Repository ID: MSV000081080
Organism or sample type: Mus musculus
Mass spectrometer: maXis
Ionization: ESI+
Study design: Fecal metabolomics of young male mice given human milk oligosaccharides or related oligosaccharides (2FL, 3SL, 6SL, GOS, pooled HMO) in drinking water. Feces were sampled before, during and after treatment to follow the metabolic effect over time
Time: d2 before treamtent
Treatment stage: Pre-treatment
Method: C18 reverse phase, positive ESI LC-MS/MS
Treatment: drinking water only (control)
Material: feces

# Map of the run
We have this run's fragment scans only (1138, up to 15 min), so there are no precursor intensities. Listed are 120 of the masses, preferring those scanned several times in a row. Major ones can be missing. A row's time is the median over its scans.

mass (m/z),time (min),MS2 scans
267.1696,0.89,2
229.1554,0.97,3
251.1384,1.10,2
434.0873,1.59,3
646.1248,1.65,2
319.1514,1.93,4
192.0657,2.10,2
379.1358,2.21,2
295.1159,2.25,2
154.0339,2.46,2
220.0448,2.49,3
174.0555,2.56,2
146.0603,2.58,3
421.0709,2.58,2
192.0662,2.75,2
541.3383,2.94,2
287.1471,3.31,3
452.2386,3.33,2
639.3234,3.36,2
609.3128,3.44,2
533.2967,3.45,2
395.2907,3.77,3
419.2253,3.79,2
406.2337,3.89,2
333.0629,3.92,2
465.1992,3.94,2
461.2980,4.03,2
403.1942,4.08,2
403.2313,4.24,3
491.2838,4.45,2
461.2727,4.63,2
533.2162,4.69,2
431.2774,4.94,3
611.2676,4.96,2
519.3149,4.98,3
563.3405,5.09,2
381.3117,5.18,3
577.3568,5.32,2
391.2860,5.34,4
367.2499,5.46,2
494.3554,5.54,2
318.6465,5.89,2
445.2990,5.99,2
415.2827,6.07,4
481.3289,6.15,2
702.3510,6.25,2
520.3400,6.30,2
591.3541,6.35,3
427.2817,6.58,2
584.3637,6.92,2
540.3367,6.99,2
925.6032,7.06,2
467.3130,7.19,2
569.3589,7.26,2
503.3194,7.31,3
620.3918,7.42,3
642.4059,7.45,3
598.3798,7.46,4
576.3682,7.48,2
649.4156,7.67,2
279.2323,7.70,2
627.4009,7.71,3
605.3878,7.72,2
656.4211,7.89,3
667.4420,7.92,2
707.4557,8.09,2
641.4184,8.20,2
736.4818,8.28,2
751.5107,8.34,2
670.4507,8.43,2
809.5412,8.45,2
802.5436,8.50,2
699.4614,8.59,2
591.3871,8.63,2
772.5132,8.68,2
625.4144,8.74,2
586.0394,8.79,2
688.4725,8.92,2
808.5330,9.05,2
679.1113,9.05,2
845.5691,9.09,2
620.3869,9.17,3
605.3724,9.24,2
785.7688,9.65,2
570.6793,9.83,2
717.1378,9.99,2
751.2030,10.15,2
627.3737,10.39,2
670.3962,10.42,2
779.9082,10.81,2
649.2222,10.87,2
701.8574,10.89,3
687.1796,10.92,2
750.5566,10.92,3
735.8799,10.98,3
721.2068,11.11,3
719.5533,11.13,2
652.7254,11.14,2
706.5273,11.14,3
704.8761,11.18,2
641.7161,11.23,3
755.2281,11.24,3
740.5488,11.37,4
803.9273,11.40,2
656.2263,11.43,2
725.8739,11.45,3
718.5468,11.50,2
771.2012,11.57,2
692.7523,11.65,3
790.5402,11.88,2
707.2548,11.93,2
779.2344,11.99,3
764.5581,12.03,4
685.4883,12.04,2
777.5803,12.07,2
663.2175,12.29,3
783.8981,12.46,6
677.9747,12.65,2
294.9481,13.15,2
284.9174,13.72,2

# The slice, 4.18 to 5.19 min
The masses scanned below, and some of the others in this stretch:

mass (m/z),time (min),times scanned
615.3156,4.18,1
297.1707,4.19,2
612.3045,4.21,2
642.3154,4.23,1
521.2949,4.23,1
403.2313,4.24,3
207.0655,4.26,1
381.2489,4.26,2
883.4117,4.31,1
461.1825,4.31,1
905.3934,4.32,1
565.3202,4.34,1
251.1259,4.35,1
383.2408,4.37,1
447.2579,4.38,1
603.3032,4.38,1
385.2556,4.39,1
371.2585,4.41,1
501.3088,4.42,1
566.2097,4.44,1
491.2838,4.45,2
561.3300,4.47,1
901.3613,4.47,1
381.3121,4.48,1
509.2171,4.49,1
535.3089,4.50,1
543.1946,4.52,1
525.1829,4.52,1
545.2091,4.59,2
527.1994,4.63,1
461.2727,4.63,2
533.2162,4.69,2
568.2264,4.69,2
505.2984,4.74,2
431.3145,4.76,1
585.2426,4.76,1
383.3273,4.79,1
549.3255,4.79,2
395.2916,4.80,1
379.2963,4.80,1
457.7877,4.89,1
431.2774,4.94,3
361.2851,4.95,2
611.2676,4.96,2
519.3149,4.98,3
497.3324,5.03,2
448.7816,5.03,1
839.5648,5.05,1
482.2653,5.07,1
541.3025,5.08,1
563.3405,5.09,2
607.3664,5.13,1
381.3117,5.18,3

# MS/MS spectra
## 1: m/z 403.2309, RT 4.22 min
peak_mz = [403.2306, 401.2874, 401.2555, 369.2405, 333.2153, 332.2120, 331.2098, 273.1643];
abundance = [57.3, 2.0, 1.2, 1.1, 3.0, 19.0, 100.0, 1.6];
Likely formula C18H36O8 ([M+Na]+, ion C18H36NaO8+).

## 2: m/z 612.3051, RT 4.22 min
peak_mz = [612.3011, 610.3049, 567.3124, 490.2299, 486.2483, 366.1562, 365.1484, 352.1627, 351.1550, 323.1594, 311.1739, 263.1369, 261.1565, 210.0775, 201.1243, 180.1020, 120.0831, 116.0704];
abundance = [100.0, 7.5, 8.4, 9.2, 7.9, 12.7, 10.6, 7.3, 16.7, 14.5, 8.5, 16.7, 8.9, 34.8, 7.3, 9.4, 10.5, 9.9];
Best ion formula, uncertain: C34H43N3NaO6+. Another ion of the same compound would help confirm this.
Peak assignments: 116.0704 C5H10NO2+; 180.1020 C10H14NO2+; 201.1243 C12H18NaO+; 210.0775 C13H10N2O+•; 261.1565 C13H22N2NaO2+; 263.1369 C12H20N2NaO3+; 323.1594 C16H23N2O5+; 352.1627 C18H23N3NaO3+; 366.1562 C22H21N3NaO+; 486.2483 C28H35N2NaO4+•; 490.2299 C26H33N3NaO5+; 612.3011 C34H43N3NaO6+ precursor

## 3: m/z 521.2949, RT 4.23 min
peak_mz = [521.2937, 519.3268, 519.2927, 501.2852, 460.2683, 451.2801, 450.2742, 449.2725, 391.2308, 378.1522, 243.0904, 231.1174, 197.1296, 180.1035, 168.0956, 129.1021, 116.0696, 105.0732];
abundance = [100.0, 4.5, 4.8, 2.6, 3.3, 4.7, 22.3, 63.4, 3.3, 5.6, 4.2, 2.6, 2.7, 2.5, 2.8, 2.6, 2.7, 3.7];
Best ion formula, uncertain: C24H42N4NaO7+.
Peak assignments: 116.0696 C5H10NO2+; 129.1021 C6H13N2O+; 231.1174 C18H15+; 243.0904 C17H11N2+; 378.1522 C17H25NNaO7+; 391.2308 C18H32N4NaO4+; 449.2725 C21H38N4NaO5+ (C3H4O2 lost); 521.2937 C24H42N4NaO7+ precursor

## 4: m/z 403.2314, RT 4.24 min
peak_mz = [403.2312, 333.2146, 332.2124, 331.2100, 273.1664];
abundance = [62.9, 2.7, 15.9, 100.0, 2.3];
Likely formula C18H36O8 ([M+Na]+, ion C18H36NaO8+).

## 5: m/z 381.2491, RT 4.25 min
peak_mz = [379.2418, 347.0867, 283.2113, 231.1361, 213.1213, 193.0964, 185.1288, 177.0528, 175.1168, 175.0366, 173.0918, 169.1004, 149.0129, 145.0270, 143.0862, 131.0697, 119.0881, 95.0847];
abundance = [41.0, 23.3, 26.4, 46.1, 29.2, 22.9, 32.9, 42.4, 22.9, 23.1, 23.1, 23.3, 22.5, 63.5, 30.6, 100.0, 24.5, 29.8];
Elutes with scan 1, and the two masses fit one molecule, C18H36O8, as [M+Na]+ there and [M+H]+ here. So this ion is probably C18H37O8+.

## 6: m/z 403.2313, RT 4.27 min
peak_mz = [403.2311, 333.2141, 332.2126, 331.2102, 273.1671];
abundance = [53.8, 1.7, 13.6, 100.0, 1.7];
Likely formula C18H36O8 ([M+Na]+, ion C18H36NaO8+).

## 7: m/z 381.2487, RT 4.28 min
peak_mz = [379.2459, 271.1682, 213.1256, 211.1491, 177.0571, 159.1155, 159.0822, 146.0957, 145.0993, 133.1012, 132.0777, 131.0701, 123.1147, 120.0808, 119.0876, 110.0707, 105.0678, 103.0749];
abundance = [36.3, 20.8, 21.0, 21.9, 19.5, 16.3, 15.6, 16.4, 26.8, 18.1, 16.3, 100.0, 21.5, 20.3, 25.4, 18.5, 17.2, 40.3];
Comes out with scan 1, and together they fit one molecule, C18H36O8, as [M+Na]+ there and [M+H]+ here. Going by this scan only: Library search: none. No formula scored well. Fragments with one fitting formula: 146.0957 C10H12N+, 133.1012 C10H13+, 131.0701 C6H11O3+, 120.0808 C8H10N+, 110.0707 C5H8N3+.

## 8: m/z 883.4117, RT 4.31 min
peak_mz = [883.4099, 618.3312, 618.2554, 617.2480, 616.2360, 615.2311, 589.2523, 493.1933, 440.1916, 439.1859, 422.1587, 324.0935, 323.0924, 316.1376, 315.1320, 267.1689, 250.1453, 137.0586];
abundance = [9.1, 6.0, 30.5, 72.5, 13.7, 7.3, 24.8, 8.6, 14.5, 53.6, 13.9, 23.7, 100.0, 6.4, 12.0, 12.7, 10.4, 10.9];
Tentatively Velpatasvir, COCC1CC(c2ncc(-c3ccc4c(c3)COc3cc5c(ccc6nc(C7CCC(C)N7C(=O)C(NC(=O)OC)C(C)C)[nH]c65)cc3-4)[nH]2)N(C(=O)C(NC(=O)OC)c2ccccc2)C1 (C49H54N8O8, [M+H]+). Another ion of the same compound would help confirm this.
Peak assignments: 137.0586 C6H7N3O+•; 250.1453 C17H18N2+•; 315.1320 C13H15N8O2+; 616.2360 C39H30N5O3+; 618.2554 C32H36N5O8+; 883.4099 C49H55N8O8+ precursor

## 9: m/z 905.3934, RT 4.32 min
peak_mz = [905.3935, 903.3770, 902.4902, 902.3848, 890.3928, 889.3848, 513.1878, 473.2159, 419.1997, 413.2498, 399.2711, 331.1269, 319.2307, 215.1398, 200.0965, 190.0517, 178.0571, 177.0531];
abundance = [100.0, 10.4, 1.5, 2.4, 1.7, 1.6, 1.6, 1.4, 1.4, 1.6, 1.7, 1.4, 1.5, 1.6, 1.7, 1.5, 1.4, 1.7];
Appears at about the same time as scan 8, and together they fit one molecule, C49H54N8O8, as [M+H]+ there and [M+Na]+ here. So this ion is probably C49H54N8NaO8+.
Peak assignments: 177.0531 C8H7N3O2+•; 905.3935 C49H54N8NaO8+ precursor

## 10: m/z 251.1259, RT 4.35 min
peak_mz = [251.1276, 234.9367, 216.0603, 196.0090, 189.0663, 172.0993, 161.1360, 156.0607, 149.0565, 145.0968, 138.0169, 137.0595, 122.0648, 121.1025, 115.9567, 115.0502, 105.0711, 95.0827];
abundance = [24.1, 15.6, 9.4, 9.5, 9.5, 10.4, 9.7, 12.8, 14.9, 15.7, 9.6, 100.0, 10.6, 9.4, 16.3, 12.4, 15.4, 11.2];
Best ion formula, uncertain: C12H20NaO4+. A better scan would help confirm this.
Peak assignments: 137.0595 C8H9O2+; 149.0565 C7H10NaO2+; 251.1276 C12H20NaO4+ precursor

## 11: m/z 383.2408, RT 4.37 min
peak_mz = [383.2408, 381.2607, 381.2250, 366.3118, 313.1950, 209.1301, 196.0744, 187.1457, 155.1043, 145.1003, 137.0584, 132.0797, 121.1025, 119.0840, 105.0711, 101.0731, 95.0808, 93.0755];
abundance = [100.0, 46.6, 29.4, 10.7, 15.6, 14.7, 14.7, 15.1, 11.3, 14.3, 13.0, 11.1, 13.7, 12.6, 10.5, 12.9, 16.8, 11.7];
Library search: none. No formula scored well. Fragments with one fitting formula: 145.1003 C11H13+.

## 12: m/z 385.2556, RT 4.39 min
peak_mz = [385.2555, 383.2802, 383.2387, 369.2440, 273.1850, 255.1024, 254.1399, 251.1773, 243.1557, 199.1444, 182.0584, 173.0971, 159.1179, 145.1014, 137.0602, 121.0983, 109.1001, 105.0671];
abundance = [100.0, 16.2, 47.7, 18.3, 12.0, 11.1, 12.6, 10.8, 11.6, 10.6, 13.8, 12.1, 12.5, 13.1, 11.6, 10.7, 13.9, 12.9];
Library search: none. No formula scored well. Fragments with one fitting formula: 145.1014 C11H13+, 137.0602 C8H9O2+.

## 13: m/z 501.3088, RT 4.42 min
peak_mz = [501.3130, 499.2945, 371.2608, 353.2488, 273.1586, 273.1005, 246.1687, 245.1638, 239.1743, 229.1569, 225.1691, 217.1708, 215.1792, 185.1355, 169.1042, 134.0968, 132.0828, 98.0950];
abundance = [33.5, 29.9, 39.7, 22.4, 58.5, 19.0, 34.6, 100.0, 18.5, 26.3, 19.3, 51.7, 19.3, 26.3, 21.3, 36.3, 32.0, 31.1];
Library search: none. No formula scored well. Fragments with one fitting formula: 134.0968 C9H12N+.

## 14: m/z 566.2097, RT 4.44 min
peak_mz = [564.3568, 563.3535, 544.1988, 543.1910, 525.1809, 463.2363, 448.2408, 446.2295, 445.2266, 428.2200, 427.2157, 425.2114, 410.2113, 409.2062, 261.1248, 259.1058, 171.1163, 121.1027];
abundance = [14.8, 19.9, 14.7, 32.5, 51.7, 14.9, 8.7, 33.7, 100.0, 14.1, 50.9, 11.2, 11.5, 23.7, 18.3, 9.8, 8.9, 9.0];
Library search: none. No formula scored well. Fragments with one fitting formula: 171.1163 C13H15+.

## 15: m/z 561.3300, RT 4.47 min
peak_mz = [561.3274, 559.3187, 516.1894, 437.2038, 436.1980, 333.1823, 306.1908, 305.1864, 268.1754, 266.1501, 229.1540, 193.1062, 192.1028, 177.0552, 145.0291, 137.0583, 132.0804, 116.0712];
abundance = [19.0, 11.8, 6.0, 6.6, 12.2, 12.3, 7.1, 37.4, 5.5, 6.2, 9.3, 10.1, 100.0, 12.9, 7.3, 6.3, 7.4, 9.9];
Ion formula C29H45N4O7+; adduct and structure open. A better scan would help confirm this.

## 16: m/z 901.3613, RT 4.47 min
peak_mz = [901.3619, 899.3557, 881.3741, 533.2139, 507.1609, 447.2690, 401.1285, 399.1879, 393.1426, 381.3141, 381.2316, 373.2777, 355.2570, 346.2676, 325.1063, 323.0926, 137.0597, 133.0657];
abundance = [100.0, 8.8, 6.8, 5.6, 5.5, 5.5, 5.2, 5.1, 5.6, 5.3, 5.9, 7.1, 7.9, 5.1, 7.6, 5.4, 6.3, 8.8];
Best ion formula, uncertain: C48H54N4NaO12+. Another ion of the same compound would help confirm this.
Peak assignments: 137.0597 C8H9O2+; 373.2777 C16H38N4NaO4+

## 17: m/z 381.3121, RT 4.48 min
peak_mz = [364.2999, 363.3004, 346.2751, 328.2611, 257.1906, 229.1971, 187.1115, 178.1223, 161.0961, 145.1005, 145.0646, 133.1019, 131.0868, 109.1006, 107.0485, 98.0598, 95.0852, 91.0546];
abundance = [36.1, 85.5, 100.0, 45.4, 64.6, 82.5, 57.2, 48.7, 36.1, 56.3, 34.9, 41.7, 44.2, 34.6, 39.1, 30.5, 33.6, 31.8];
Best ion formula, uncertain: C22H41N2O3+.
Peak assignments: 91.0546 C7H7+; 95.0852 C7H11+; 98.0598 C5H8NO+; 107.0485 C7H7O+; 109.1006 C8H13+; 133.1019 C10H13+; 145.0646 C10H9O+; 145.1005 C11H13+; 161.0961 C11H13O+; 178.1223 C11H16NO+; 187.1115 C13H15O+; 346.2751 C22H36NO2+ (H2O + NH3 lost); 363.3004 C22H39N2O2+ (H2O lost)

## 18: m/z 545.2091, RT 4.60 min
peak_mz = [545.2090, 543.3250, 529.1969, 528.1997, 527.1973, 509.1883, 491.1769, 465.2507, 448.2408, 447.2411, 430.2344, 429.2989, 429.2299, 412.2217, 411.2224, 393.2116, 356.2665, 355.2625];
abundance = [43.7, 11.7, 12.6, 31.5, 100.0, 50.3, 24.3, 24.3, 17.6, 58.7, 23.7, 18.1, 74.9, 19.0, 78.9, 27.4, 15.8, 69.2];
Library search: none. No formula scored well. Neutral losses: H2O to 527.1973, 2 H2O to 509.1883, 3 H2O to 491.1769, SO3 to 465.2507.

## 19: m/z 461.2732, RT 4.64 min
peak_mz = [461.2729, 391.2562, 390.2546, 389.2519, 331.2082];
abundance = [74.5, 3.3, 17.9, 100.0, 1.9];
Likely formula C21H42O9 ([M+Na]+, ion C21H42NaO9+).
Chance of each structure for C21H42O9 [M+Na]+: CC(O)COC(C)COC(C)COC(C)COC(C)COC(C)COCCC(=O)O (24%); CC(O)COC(C)COC(C)COC(C)COC(C)COC(C)COC(C)C(=O)O (in silico) (11%); none of these (65%)

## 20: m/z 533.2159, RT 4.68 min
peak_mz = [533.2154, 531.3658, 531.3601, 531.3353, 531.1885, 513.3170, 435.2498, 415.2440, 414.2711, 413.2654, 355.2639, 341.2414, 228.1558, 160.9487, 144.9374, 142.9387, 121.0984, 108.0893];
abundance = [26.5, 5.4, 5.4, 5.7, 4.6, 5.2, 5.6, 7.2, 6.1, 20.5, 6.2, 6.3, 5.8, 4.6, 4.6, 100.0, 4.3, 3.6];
Best ion formula, uncertain: C26H42ClO5S2+.
Peak assignments: 142.9387 C2H4ClOS2+; 160.9487 C2H6ClO2S2+; 355.2639 C24H35O2+; 413.2654 C24H42ClOS+; 415.2440 C23H40ClO2S+; 435.2498 C26H40ClOS+ (H2O4S lost); 533.2154 C26H42ClO5S2+ precursor

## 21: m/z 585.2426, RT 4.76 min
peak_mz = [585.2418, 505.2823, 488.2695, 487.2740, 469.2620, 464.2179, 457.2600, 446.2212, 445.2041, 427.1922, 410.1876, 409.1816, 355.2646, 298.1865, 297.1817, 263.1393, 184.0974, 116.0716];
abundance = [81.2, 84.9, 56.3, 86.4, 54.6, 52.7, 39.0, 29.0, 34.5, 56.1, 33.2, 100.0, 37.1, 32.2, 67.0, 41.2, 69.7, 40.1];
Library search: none. No formula scored well.

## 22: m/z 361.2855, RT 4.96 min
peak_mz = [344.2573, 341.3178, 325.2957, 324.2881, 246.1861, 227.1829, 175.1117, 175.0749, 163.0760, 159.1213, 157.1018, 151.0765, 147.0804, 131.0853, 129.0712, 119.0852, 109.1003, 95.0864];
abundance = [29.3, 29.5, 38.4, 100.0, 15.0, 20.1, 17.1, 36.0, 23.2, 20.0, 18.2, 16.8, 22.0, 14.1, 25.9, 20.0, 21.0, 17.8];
Ion formula C22H37N2O2+; adduct and structure open. A better scan would help confirm this.

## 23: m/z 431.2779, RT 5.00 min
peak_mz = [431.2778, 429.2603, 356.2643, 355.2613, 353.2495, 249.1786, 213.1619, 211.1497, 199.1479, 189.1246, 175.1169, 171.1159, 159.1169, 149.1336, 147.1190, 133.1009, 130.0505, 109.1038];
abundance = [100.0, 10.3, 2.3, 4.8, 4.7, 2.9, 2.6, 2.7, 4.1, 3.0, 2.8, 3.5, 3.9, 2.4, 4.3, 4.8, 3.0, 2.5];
Ion formula C24H40NaO5+; adduct and structure open.

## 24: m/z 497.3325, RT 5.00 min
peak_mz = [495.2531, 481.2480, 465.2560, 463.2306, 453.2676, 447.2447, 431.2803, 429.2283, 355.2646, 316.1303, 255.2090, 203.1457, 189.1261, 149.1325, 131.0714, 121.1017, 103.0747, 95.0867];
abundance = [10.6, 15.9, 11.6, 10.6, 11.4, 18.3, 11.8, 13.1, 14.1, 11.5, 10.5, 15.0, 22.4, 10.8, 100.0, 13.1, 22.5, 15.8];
Best ion formula, uncertain: C24H49O10+. Another ion of the same compound would help confirm this.

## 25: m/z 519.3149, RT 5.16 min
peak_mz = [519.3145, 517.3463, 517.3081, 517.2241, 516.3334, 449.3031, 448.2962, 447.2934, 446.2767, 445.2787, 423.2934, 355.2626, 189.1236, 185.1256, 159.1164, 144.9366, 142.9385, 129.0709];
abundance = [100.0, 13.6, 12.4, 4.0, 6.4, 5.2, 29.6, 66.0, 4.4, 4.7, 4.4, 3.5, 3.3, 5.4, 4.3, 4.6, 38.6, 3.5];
Best ion formula, uncertain: C24H48NaO10+. A better scan would help confirm this.

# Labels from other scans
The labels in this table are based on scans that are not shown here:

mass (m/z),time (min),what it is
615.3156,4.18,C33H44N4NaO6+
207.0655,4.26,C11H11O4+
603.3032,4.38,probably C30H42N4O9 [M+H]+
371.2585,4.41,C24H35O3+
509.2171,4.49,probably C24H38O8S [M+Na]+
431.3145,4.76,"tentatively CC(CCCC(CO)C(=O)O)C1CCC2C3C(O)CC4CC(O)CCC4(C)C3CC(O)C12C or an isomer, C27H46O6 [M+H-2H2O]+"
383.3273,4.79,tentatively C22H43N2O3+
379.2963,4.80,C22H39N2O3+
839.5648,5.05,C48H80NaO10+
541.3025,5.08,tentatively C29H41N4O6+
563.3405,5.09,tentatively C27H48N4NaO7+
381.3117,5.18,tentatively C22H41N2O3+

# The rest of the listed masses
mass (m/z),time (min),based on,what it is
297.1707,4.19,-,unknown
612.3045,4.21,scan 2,tentatively C34H43N3NaO6+
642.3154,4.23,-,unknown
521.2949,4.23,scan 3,tentatively C24H42N4NaO7+
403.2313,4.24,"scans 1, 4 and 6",probably C18H36O8 [M+Na]+
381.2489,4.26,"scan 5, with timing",probably [M+H]+ of the molecule that gives 403.2313 (C18H36O8)
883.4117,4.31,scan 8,"tentatively Velpatasvir, C49H54N8O8 [M+H]+"
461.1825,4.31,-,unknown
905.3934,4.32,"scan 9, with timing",probably [M+Na]+ of the molecule that gives 883.4117 (tentatively Velpatasvir)
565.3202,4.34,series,"probably a PEG-type polymer or detergent, in a series with steps of C2H4O"
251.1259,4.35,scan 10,tentatively C12H20NaO4+
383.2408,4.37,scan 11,unknown
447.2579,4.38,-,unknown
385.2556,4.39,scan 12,unknown
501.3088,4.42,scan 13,unknown
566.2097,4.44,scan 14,unknown
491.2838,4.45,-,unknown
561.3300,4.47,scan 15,probably C29H45N4O7+
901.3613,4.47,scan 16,tentatively C48H54N4NaO12+
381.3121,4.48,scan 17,tentatively C22H41N2O3+
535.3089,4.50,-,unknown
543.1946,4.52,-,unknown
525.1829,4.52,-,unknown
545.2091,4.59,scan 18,unknown
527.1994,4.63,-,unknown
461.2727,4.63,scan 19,probably C21H42O9 [M+Na]+
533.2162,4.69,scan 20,tentatively C26H42ClO5S2+
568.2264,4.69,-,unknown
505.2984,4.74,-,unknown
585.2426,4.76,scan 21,unknown
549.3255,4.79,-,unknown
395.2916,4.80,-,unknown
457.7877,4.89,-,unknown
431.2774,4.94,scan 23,probably C24H40NaO5+
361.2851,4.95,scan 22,probably C22H37N2O2+
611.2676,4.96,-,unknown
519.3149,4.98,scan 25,tentatively C24H48NaO10+
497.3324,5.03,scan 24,tentatively C24H49O10+
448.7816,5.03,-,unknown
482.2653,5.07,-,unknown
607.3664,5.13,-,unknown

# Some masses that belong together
- At 4.24 min, 2 masses probably come from one molecule, C18H36O8: 403.2313 [M+Na]+ and 381.2489 [M+H]+.
- At 4.31 min, 2 masses probably come from one molecule, tentatively Velpatasvir (C49H54N8O8): 883.4117 [M+H]+ and 905.3934 [M+Na]+.